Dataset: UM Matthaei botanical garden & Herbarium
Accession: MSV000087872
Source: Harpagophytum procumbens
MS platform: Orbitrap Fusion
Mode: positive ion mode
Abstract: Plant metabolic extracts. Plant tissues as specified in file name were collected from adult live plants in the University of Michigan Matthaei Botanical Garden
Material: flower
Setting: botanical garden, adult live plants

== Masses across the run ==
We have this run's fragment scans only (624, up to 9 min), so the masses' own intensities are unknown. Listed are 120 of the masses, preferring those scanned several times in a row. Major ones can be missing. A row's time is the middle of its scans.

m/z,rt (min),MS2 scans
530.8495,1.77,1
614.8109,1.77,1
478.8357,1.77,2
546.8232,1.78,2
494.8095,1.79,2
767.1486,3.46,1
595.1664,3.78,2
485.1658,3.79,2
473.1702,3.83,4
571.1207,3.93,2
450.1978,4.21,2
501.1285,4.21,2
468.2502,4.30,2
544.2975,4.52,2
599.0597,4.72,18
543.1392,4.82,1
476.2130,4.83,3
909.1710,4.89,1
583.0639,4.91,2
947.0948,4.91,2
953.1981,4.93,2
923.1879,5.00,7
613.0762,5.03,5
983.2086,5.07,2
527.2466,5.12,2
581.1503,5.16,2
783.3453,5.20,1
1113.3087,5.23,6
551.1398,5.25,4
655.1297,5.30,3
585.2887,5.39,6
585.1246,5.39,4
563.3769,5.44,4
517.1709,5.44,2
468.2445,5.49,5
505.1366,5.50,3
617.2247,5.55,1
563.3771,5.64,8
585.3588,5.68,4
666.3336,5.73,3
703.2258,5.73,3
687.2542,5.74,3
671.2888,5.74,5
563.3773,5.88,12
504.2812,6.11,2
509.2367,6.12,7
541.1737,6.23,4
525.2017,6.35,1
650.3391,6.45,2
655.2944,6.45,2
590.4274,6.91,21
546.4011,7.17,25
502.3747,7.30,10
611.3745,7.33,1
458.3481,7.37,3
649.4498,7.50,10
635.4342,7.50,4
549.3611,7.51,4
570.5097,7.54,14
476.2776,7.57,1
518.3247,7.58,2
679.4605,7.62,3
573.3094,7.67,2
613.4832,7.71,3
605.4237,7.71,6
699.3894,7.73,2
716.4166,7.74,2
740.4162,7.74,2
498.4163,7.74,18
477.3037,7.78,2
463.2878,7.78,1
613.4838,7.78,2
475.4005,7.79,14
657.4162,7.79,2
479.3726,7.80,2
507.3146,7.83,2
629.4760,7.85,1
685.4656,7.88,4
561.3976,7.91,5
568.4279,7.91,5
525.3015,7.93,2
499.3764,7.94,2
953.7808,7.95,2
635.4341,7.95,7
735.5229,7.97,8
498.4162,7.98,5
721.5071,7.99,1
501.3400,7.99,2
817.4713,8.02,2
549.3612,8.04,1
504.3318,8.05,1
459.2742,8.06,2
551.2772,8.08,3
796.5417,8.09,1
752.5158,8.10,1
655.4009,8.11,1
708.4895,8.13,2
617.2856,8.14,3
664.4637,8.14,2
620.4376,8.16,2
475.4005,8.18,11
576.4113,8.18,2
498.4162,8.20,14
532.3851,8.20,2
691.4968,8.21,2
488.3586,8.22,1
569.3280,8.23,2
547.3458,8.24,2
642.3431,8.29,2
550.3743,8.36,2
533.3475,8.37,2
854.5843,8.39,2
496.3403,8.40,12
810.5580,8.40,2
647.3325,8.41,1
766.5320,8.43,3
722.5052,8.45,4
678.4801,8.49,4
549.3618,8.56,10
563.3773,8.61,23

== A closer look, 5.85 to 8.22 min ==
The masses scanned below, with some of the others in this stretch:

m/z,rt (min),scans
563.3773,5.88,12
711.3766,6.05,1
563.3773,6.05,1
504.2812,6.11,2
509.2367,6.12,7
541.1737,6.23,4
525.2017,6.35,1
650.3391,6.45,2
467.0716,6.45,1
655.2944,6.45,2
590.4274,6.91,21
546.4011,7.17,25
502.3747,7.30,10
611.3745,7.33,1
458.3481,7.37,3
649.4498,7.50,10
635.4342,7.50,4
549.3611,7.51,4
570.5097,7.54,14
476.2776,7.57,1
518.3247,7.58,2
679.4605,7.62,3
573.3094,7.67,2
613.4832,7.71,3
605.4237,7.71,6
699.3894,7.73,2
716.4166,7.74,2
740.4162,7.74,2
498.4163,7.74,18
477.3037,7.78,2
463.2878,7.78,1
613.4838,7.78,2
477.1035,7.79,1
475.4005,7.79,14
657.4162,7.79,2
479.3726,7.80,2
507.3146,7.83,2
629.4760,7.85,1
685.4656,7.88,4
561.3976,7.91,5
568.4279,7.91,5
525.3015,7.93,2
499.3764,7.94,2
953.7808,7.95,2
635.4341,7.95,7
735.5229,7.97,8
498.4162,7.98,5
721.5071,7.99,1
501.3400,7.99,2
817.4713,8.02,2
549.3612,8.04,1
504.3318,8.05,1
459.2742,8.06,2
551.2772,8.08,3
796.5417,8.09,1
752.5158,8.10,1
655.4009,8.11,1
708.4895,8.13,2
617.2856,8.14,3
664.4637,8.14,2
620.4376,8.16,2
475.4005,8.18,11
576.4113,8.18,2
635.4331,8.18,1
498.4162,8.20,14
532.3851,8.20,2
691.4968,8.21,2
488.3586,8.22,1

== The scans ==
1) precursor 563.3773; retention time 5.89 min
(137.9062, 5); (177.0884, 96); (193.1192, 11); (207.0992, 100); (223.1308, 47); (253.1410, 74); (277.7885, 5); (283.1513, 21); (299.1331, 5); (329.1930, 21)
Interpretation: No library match. Formula candidates: C27H56NaO10+ 0.49.

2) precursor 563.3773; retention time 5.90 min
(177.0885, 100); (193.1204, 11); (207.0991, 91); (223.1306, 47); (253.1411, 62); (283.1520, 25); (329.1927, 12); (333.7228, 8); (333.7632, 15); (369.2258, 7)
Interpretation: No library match. Formula candidates: C27H56NaO10+ 0.43.

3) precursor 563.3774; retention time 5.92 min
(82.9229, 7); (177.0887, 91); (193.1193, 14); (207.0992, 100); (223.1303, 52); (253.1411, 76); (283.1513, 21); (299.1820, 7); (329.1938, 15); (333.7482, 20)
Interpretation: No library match. Formula candidates: C27H56NaO10+ 0.50.

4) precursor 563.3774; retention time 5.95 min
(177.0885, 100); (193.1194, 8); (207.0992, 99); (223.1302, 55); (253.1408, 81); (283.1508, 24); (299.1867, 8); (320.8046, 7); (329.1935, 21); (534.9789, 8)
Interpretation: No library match. Formula candidates: C27H56NaO10+ 0.53. If right, neutral C27H56O10, [M+Na]+. If C27H56NaO10+: assigned product ions: 329.1935 C15H30NaO6+, 299.1867 C16H27O5+.

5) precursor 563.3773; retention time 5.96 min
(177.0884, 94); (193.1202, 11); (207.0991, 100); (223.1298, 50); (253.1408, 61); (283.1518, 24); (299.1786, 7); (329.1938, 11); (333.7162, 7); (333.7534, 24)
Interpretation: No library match. Formula candidates: C27H56NaO10+ 0.58. If right, neutral C27H56O10, [M+Na]+.

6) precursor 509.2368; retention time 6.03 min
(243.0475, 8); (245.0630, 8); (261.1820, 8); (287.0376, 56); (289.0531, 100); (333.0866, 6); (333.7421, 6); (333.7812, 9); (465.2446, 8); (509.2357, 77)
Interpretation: Likely formula C24H38O10 ([M+Na]+, ion C24H38NaO10+).
Fragment ions:
- m/z 243.0475 C8H12NaO7+
- m/z 245.0630 C8H14NaO7+
- m/z 261.1820 C15H26NaO2+
- m/z 287.0376 C9H12NaO9+
- m/z 289.0531 C9H14NaO9+
- m/z 465.2446 C23H38NaO8+ (loss of CO2)
- m/z 509.2357 precursor

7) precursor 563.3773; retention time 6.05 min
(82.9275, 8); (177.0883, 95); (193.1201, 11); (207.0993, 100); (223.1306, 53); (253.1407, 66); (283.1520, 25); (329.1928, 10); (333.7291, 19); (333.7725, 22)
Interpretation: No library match. Formula candidates: C27H56NaO10+ 0.60. If right, neutral C27H56O10, [M+Na]+.

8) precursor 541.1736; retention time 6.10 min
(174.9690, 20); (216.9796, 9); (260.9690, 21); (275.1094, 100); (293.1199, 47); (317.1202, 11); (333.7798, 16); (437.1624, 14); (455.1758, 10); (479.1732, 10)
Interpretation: Tentative composition C29H30KN2O6+. This ion alone may not settle the call.

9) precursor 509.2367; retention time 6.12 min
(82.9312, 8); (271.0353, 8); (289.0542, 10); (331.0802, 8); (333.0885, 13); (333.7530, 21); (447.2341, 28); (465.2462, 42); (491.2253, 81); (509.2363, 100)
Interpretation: Tentative composition C26H37O10+. This scan alone may not settle the call.

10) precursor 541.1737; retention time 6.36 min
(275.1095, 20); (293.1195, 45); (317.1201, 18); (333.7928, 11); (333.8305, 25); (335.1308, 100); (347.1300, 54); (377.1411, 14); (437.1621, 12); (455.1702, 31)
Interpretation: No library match. Formula candidates: C25H33O11S+ 0.23.

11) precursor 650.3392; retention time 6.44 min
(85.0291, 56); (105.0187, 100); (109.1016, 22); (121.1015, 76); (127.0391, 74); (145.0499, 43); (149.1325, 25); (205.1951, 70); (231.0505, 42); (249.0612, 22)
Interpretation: Likely formula C30H48O14 ([M+NH4]+, ion C30H52NO14+).
Fragment ions:
- m/z 85.0291 C4H5O2+
- m/z 105.0187 C3H5O4+
- m/z 109.1016 C8H13+
- m/z 121.1015 C9H13+
- m/z 127.0391 C6H7O3+
- m/z 145.0499 C6H9O4+
- m/z 149.1325 C11H17+
- m/z 205.1951 C15H25+
- m/z 231.0505 C9H11O7+
- m/z 249.0612 C9H13O8+

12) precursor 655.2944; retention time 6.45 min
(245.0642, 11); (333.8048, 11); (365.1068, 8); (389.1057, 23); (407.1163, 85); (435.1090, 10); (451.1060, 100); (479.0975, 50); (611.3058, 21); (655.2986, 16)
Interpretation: Appears at about the same time as scan 11, and together they fit one molecule, C30H48O14, as [M+NH4]+ there and [M+Na]+ here. The ion is then C30H48NaO14+.
Fragment ions:
- m/z 245.0642 C8H14NaO7+
- m/z 389.1057 C14H22NaO11+
- m/z 407.1163 C14H24NaO12+
- m/z 435.1090 C15H24NaO13+
- m/z 451.1060 C15H24NaO14+
- m/z 611.3058 C29H48NaO12+ (loss of CO2)
- m/z 655.2986 precursor

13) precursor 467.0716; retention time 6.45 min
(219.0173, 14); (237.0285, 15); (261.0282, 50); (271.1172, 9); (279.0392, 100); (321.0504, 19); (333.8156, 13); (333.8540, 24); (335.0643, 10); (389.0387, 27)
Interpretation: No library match. Formula candidates: C22H15N2O10+ 0.14.

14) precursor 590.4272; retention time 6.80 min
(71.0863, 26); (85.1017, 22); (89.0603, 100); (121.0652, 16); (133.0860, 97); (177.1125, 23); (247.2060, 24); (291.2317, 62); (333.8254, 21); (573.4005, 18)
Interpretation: [M+NH4]+ of C31H56O9; a weak lead is CCCCCCCCCc1ccc(OCCOCCOCCOCCOCCOCCOCCOCCO)cc1 or something close to it. Likely class: Phenol ethers.
Fragment ions:
- m/z 71.0863 C5H11+
- m/z 85.1017 C6H13+
- m/z 121.0652 C8H9O+
- m/z 247.2060 C17H27O+
- m/z 291.2317 C19H31O2+
- m/z 573.4005 C31H57O9+ (loss of NH3)
Chance of each structure for C31H56O9 [M+NH4]+:
- 0.42 CCCCCCCCCc1ccc(OCCOCCOCCOCCOCCOCCOCCOCCO)cc1
- 0.07 CCCCCCC(C)(C)c1ccc(OCCOCCOCCOCCOCCOCCOCCOCCO)cc1
- 0.03 CCC(C)CCC(CC)c1ccc(OCCOCCOCCOCCOCCOCCOCCOCCO)cc1
- 0.48 not listed

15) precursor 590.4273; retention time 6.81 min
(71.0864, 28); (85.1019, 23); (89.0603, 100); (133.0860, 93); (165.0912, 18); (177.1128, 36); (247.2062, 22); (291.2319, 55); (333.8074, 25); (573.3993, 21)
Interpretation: [M+NH4]+ of C31H56O9; a weak lead is CCCCCCCCCc1ccc(OCCOCCOCCOCCOCCOCCOCCOCCO)cc1 or something close to it. Likely class: Phenol ethers.
Fragment ions:
- m/z 71.0864 C5H11+
- m/z 85.1019 C6H13+
- m/z 165.0912 C10H13O2+
- m/z 247.2062 C17H27O+
- m/z 291.2319 C19H31O2+
- m/z 573.3993 C31H57O9+ (loss of NH3)
Chance of each structure for C31H56O9 [M+NH4]+:
- 0.42 CCCCCCCCCc1ccc(OCCOCCOCCOCCOCCOCCOCCOCCO)cc1
- 0.07 CCCCCCC(C)(C)c1ccc(OCCOCCOCCOCCOCCOCCOCCOCCO)cc1
- 0.03 CCC(C)CCC(CC)c1ccc(OCCOCCOCCOCCOCCOCCOCCOCCO)cc1
- 0.48 not listed

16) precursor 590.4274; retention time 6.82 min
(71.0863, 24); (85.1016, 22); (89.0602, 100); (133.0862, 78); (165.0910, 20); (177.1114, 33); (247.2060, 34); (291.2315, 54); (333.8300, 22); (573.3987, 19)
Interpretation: [M+NH4]+ of C31H56O9; a weak lead is CCCCCCCCCc1ccc(OCCOCCOCCOCCOCCOCCOCCOCCO)cc1 or something close to it. Likely class: Phenol ethers.
Fragment ions:
- m/z 71.0863 C5H11+
- m/z 85.1016 C6H13+
- m/z 165.0910 C10H13O2+
- m/z 247.2060 C17H27O+
- m/z 291.2315 C19H31O2+
- m/z 573.3987 C31H57O9+ (loss of NH3)
Chance of each structure for C31H56O9 [M+NH4]+:
- 0.42 CCCCCCCCCc1ccc(OCCOCCOCCOCCOCCOCCOCCOCCO)cc1
- 0.07 CCCCCCC(C)(C)c1ccc(OCCOCCOCCOCCOCCOCCOCCOCCO)cc1
- 0.03 CCC(C)CCC(CC)c1ccc(OCCOCCOCCOCCOCCOCCOCCOCCO)cc1
- 0.48 not listed

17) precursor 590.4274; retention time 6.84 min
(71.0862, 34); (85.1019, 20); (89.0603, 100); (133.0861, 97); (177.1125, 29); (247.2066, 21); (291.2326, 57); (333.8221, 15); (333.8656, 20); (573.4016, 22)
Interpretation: [M+NH4]+ of C31H56O9; a weak lead is CCCCCCCCCc1ccc(OCCOCCOCCOCCOCCOCCOCCOCCO)cc1 or something close to it. Likely class: Phenol ethers.
Fragment ions:
- m/z 71.0862 C5H11+
- m/z 85.1019 C6H13+
- m/z 247.2066 C17H27O+
- m/z 291.2326 C19H31O2+
- m/z 573.4016 C31H57O9+ (loss of NH3)
Chance of each structure for C31H56O9 [M+NH4]+:
- 0.42 CCCCCCCCCc1ccc(OCCOCCOCCOCCOCCOCCOCCOCCO)cc1
- 0.07 CCCCCCC(C)(C)c1ccc(OCCOCCOCCOCCOCCOCCOCCOCCO)cc1
- 0.03 CCC(C)CCC(CC)c1ccc(OCCOCCOCCOCCOCCOCCOCCOCCO)cc1
- 0.48 not listed

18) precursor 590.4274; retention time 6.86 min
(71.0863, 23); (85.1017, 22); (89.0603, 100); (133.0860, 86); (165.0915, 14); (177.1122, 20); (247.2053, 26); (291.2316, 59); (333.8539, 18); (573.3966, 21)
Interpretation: [M+NH4]+ of C31H56O9; a weak lead is CCCCCCCCCc1ccc(OCCOCCOCCOCCOCCOCCOCCOCCO)cc1 or something close to it. Likely class: Phenol ethers.
Fragment ions:
- m/z 71.0863 C5H11+
- m/z 85.1017 C6H13+
- m/z 165.0915 C10H13O2+
- m/z 247.2053 C17H27O+
- m/z 291.2316 C19H31O2+
Chance of each structure for C31H56O9 [M+NH4]+:
- 0.42 CCCCCCCCCc1ccc(OCCOCCOCCOCCOCCOCCOCCOCCO)cc1
- 0.07 CCCCCCC(C)(C)c1ccc(OCCOCCOCCOCCOCCOCCOCCOCCO)cc1
- 0.03 CCC(C)CCC(CC)c1ccc(OCCOCCOCCOCCOCCOCCOCCOCCO)cc1
- 0.48 not listed

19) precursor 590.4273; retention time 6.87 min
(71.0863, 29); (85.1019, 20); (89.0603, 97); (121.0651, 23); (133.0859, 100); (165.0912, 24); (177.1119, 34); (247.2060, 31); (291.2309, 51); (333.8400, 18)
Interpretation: [M+NH4]+ of C31H56O9; a weak lead is CCCCCCCCCc1ccc(OCCOCCOCCOCCOCCOCCOCCOCCO)cc1 or something close to it. Likely class: Phenol ethers.
Fragment ions:
- m/z 71.0863 C5H11+
- m/z 85.1019 C6H13+
- m/z 121.0651 C8H9O+
- m/z 165.0912 C10H13O2+
- m/z 247.2060 C17H27O+
- m/z 291.2309 C19H31O2+
Chance of each structure for C31H56O9 [M+NH4]+:
- 0.30 CCCCCCCCCc1ccc(OCCOCCOCCOCCOCCOCCOCCOCCO)cc1
- 0.20 CCCCCCC(C)(C)c1ccc(OCCOCCOCCOCCOCCOCCOCCOCCO)cc1
- 0.50 not listed

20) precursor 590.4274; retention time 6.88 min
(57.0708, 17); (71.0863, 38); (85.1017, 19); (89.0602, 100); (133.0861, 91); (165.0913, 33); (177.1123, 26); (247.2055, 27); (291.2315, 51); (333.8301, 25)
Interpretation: [M+NH4]+ of C31H56O9; a weak lead is CCCCCCCCCc1ccc(OCCOCCOCCOCCOCCOCCOCCOCCO)cc1 or something close to it. Likely class: Phenol ethers.
Fragment ions:
- m/z 57.0708 C4H9+
- m/z 71.0863 C5H11+
- m/z 85.1017 C6H13+
- m/z 165.0913 C10H13O2+
- m/z 247.2055 C17H27O+
- m/z 291.2315 C19H31O2+
Chance of each structure for C31H56O9 [M+NH4]+:
- 0.30 CCCCCCCCCc1ccc(OCCOCCOCCOCCOCCOCCOCCOCCO)cc1
- 0.20 CCCCCCC(C)(C)c1ccc(OCCOCCOCCOCCOCCOCCOCCOCCO)cc1
- 0.50 not listed

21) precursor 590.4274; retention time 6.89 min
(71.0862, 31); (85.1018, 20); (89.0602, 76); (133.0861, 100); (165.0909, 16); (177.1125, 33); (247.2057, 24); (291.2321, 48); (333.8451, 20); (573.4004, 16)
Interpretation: [M+NH4]+ of C31H56O9; a weak lead is CCCCCCCCCc1ccc(OCCOCCOCCOCCOCCOCCOCCOCCO)cc1 or something close to it. Likely class: Phenol ethers.
Fragment ions:
- m/z 71.0862 C5H11+
- m/z 85.1018 C6H13+
- m/z 165.0909 C10H13O2+
- m/z 247.2057 C17H27O+
- m/z 291.2321 C19H31O2+
- m/z 573.4004 C31H57O9+ (loss of NH3)
Chance of each structure for C31H56O9 [M+NH4]+:
- 0.42 CCCCCCCCCc1ccc(OCCOCCOCCOCCOCCOCCOCCOCCO)cc1
- 0.07 CCCCCCC(C)(C)c1ccc(OCCOCCOCCOCCOCCOCCOCCOCCO)cc1
- 0.03 CCC(C)CCC(CC)c1ccc(OCCOCCOCCOCCOCCOCCOCCOCCO)cc1
- 0.48 not listed

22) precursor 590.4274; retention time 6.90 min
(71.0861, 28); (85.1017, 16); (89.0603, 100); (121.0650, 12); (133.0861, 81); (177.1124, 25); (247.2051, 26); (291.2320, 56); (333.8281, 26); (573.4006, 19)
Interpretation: [M+NH4]+ of C31H56O9; a weak lead is CCCCCCCCCc1ccc(OCCOCCOCCOCCOCCOCCOCCOCCO)cc1 or something close to it. Likely class: Phenol ethers.
Fragment ions:
- m/z 71.0861 C5H11+
- m/z 85.1017 C6H13+
- m/z 121.0650 C8H9O+
- m/z 247.2051 C17H27O+
- m/z 291.2320 C19H31O2+
- m/z 573.4006 C31H57O9+ (loss of NH3)
Chance of each structure for C31H56O9 [M+NH4]+:
- 0.42 CCCCCCCCCc1ccc(OCCOCCOCCOCCOCCOCCOCCOCCO)cc1
- 0.07 CCCCCCC(C)(C)c1ccc(OCCOCCOCCOCCOCCOCCOCCOCCO)cc1
- 0.03 CCC(C)CCC(CC)c1ccc(OCCOCCOCCOCCOCCOCCOCCOCCO)cc1
- 0.48 not listed

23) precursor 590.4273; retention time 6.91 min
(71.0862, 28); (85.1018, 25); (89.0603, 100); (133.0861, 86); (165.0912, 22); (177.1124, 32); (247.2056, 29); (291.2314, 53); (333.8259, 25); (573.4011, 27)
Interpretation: [M+NH4]+ of C31H56O9; a weak lead is CCCCCCCCCc1ccc(OCCOCCOCCOCCOCCOCCOCCOCCO)cc1 or something close to it. Likely class: Phenol ethers.
Fragment ions:
- m/z 71.0862 C5H11+
- m/z 85.1018 C6H13+
- m/z 165.0912 C10H13O2+
- m/z 247.2056 C17H27O+
- m/z 291.2314 C19H31O2+
- m/z 573.4011 C31H57O9+ (loss of NH3)
Chance of each structure for C31H56O9 [M+NH4]+:
- 0.42 CCCCCCCCCc1ccc(OCCOCCOCCOCCOCCOCCOCCOCCO)cc1
- 0.07 CCCCCCC(C)(C)c1ccc(OCCOCCOCCOCCOCCOCCOCCOCCO)cc1
- 0.03 CCC(C)CCC(CC)c1ccc(OCCOCCOCCOCCOCCOCCOCCOCCO)cc1
- 0.48 not listed

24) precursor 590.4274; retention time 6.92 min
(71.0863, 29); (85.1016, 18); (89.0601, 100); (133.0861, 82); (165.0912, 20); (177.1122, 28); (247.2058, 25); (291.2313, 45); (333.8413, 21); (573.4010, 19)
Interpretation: [M+NH4]+ of C31H56O9; a weak lead is CCCCCCCCCc1ccc(OCCOCCOCCOCCOCCOCCOCCOCCO)cc1 or something close to it. Likely class: Phenol ethers.
Fragment ions:
- m/z 71.0863 C5H11+
- m/z 85.1016 C6H13+
- m/z 165.0912 C10H13O2+
- m/z 247.2058 C17H27O+
- m/z 291.2313 C19H31O2+
- m/z 573.4010 C31H57O9+ (loss of NH3)
Chance of each structure for C31H56O9 [M+NH4]+:
- 0.42 CCCCCCCCCc1ccc(OCCOCCOCCOCCOCCOCCOCCOCCO)cc1
- 0.07 CCCCCCC(C)(C)c1ccc(OCCOCCOCCOCCOCCOCCOCCOCCO)cc1
- 0.03 CCC(C)CCC(CC)c1ccc(OCCOCCOCCOCCOCCOCCOCCOCCO)cc1
- 0.48 not listed

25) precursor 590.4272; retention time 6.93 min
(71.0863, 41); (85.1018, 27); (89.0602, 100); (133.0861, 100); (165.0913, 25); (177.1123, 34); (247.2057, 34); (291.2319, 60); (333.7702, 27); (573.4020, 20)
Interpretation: [M+NH4]+ of C31H56O9; a weak lead is CCCCCCCCCc1ccc(OCCOCCOCCOCCOCCOCCOCCOCCO)cc1 or something close to it. Likely class: Phenol ethers.
Fragment ions:
- m/z 71.0863 C5H11+
- m/z 85.1018 C6H13+
- m/z 165.0913 C10H13O2+
- m/z 247.2057 C17H27O+
- m/z 291.2319 C19H31O2+
- m/z 573.4020 C31H57O9+ (loss of NH3)
Chance of each structure for C31H56O9 [M+NH4]+:
- 0.42 CCCCCCCCCc1ccc(OCCOCCOCCOCCOCCOCCOCCOCCO)cc1
- 0.07 CCCCCCC(C)(C)c1ccc(OCCOCCOCCOCCOCCOCCOCCOCCO)cc1
- 0.03 CCC(C)CCC(CC)c1ccc(OCCOCCOCCOCCOCCOCCOCCOCCO)cc1
- 0.48 not listed

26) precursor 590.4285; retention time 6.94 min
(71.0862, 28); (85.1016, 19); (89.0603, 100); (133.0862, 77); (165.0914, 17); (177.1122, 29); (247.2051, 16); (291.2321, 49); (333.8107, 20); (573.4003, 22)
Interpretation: [M+NH4]+ of C31H56O9; a weak lead is CCCCCCCCCc1ccc(OCCOCCOCCOCCOCCOCCOCCOCCO)cc1 or something close to it. Likely class: Phenol ethers.
Fragment ions:
- m/z 71.0862 C5H11+
- m/z 85.1016 C6H13+
- m/z 165.0914 C10H13O2+
- m/z 247.2051 C17H27O+
- m/z 291.2321 C19H31O2+
- m/z 573.4003 C31H57O9+ (loss of NH3)
Chance of each structure for C31H56O9 [M+NH4]+:
- 0.42 CCCCCCCCCc1ccc(OCCOCCOCCOCCOCCOCCOCCOCCO)cc1
- 0.07 CCCCCCC(C)(C)c1ccc(OCCOCCOCCOCCOCCOCCOCCOCCO)cc1
- 0.03 CCC(C)CCC(CC)c1ccc(OCCOCCOCCOCCOCCOCCOCCOCCO)cc1
- 0.48 not listed

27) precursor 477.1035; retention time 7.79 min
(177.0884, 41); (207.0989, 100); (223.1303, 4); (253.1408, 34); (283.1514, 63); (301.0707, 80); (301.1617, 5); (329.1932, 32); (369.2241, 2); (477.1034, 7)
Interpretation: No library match. Formula candidates: C17H26NaO12S+ 0.10. Mass differences fit C6H8O6 to 301.0707.

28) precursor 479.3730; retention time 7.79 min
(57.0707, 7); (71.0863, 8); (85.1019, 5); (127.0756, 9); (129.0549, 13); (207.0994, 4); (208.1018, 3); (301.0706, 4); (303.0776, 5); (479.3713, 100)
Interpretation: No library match. Formula candidates: C29H51O5+ 0.65. If right, neutral C29H50O5, [M+H]+. If C29H51O5+: assigned product ions: 129.0549 C6H9O3+, 127.0756 C7H11O2+, 85.1019 C6H13+, 71.0863 C5H11+, 57.0707 C4H9+.

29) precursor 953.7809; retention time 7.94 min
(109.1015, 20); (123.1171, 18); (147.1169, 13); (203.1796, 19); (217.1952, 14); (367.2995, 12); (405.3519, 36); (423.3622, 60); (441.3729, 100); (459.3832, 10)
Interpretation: Ion formula C60H105O8+; adduct and structure open.
Fragment ions:
- m/z 109.1015 C8H13+
- m/z 123.1171 C9H15+
- m/z 147.1169 C11H15+
- m/z 203.1796 C15H23+
- m/z 217.1952 C16H25+
- m/z 367.2995 C26H39O+
- m/z 405.3519 C30H45+
- m/z 423.3622 C30H47O+
- m/z 441.3729 C30H49O2+
- m/z 459.3832 C30H51O3+
Chance of each structure for C30H52O4 [2M+H]+:
- 0.18 Protopanaxatriol, CC(C)=CCCC(C)(O)C1CCC2(C)C1C(O)CC1C3(C)CCC(O)C(C)(C)C3C(O)CC12C
- 0.03 CC(C)=CCCC(C)(O)C1CCC2(C)C1CC(O)C1C3(C)C(O)CC(O)C(C)(C)C3CCC12C
- 0.79 not listed

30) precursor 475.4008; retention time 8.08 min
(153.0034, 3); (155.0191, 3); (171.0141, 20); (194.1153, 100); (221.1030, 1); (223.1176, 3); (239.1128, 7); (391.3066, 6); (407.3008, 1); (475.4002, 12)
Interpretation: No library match. Formula candidates: C27H55O6+ 0.13.

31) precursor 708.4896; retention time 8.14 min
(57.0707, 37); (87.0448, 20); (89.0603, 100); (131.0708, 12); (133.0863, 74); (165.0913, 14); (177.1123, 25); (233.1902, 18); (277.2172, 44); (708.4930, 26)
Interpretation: [M+NH4]+ of C36H66O12; best candidate, uncertain: Octoxynol-11, CC(C)(C)CC(C)(C)c1ccc(OCCOCCOCCOCCOCCOCCOCCOCCOCCOCCOCCO)cc1. Likely class: Benzene and substituted derivatives.
Fragment ions:
- m/z 57.0707 C4H9+
- m/z 87.0448 C4H7O2+
- m/z 89.0603 C4H9O2+
- m/z 131.0708 C6H11O3+
- m/z 133.0863 C6H13O3+
- m/z 165.0913 C10H13O2+
- m/z 177.1123 C8H17O4+
- m/z 233.1902 C16H25O+
- m/z 277.2172 C18H29O2+
- m/z 708.4930 precursor
Chance of each structure for C36H66O12 [M+NH4]+:
- 0.64 Octoxynol-11, CC(C)(C)CC(C)(C)c1ccc(OCCOCCOCCOCCOCCOCCOCCOCCOCCOCCOCCO)cc1
- 0.03 CCCCCCCCc1ccc(OCCOCCOCCOCCOCCOCCOCCOCCOCCOCCOCCO)cc1
- 0.33 not listed

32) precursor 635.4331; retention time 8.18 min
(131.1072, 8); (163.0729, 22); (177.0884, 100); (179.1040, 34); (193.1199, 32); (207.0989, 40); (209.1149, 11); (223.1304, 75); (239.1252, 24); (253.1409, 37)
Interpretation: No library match. No formula scored well. By mass alone: 131.1072 C7H15O2+.

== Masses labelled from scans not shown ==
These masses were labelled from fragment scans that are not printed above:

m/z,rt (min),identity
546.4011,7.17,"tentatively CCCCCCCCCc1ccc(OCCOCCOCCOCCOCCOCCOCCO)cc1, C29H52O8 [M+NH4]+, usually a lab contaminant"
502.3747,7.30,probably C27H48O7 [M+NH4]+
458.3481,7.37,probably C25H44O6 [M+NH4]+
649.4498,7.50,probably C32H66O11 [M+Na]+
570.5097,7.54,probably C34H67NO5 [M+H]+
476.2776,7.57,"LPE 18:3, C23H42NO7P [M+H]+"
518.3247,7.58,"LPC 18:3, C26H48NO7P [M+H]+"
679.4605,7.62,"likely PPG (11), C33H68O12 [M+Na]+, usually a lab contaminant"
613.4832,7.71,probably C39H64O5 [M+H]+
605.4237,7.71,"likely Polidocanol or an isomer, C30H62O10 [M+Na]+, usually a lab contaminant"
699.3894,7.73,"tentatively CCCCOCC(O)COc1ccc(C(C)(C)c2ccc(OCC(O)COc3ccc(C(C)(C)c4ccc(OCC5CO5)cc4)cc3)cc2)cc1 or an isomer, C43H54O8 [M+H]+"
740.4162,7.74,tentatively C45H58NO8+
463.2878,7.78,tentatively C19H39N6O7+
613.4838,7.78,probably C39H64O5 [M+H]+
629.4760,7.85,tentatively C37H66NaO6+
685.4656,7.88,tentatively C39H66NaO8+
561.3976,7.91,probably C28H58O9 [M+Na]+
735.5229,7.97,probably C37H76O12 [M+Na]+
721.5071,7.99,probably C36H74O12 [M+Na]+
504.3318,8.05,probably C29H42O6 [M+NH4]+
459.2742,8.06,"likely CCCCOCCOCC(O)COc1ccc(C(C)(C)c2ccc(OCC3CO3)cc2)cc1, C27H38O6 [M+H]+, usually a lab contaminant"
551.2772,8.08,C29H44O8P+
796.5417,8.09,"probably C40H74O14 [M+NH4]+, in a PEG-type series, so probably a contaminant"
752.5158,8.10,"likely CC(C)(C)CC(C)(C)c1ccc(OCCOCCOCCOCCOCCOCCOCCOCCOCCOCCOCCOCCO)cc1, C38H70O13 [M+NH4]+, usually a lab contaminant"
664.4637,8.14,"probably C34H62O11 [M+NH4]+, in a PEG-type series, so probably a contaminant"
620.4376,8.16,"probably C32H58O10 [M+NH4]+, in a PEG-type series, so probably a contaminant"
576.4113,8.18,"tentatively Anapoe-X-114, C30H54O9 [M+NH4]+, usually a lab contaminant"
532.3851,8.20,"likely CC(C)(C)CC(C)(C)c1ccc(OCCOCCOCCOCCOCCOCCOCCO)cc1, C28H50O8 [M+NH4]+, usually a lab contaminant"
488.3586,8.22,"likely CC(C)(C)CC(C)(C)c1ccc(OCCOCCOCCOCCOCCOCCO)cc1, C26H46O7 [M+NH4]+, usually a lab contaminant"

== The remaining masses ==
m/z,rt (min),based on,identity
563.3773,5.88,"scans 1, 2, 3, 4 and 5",unknown
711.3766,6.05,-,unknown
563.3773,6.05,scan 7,unknown
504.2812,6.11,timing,probably [M+NH4]+ of the molecule that gives 509.2367 (C24H38O10)
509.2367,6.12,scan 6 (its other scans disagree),probably C24H38O10 [M+Na]+
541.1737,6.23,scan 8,tentatively C29H30KN2O6+
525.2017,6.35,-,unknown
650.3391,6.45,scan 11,probably C30H48O14 [M+NH4]+
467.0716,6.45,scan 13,unknown
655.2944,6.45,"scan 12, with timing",probably [M+Na]+ of the molecule that gives 650.3391 (C30H48O14)
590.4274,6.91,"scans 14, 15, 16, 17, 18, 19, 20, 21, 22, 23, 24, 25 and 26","tentatively CCCCCCCCCc1ccc(OCCOCCOCCOCCOCCOCCOCCOCCO)cc1 or an isomer, C31H56O9 [M+NH4]+, usually a lab contaminant"
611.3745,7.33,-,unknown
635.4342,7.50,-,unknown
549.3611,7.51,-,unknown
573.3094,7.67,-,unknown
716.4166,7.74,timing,probably [M+NH4]+ of the molecule that gives 699.3894 (C43H54O8)
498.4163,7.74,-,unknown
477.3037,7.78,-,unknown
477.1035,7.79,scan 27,unknown
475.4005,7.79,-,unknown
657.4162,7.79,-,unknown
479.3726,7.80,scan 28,unknown
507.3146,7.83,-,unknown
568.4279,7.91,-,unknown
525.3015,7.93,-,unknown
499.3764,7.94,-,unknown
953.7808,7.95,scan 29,C60H105O8+
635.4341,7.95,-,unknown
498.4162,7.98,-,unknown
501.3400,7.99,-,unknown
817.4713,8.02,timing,"probably [M+K]+ of the molecule that gives 796.5417 (C40H74O14), in a PEG-type series, so probably a contaminant"
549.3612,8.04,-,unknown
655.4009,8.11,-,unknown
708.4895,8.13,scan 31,"tentatively Octoxynol-11, C36H66O12 [M+NH4]+, usually a lab contaminant"
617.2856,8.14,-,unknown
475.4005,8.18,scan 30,unknown
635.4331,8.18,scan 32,unknown
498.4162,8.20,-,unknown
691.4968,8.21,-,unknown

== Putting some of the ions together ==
- At 6.12 min, 2 masses probably come from one molecule, C24H38O10: 509.2367 [M+Na]+ and 504.2812 [M+NH4]+.
- At 6.45 min, 2 masses probably come from one molecule, C30H48O14: 650.3391 [M+NH4]+ and 655.2944 [M+Na]+.
- At 7.73 min, 2 masses probably come from one molecule, tentatively CCCCOCC(O)COc1ccc(C(C)(C)c2ccc(OCC(O)COc3ccc(C(C)(C)c4ccc(OCC5CO5)cc4)cc3)cc2)cc1 or an isomer (C43H54O8): 699.3894 [M+H]+ and 716.4166 [M+NH4]+.
- At 8.09 min, 2 masses probably come from one molecule, C40H74O14, in a PEG-type series, so probably a contaminant: 796.5417 [M+NH4]+ and 817.4713 [M+K]+.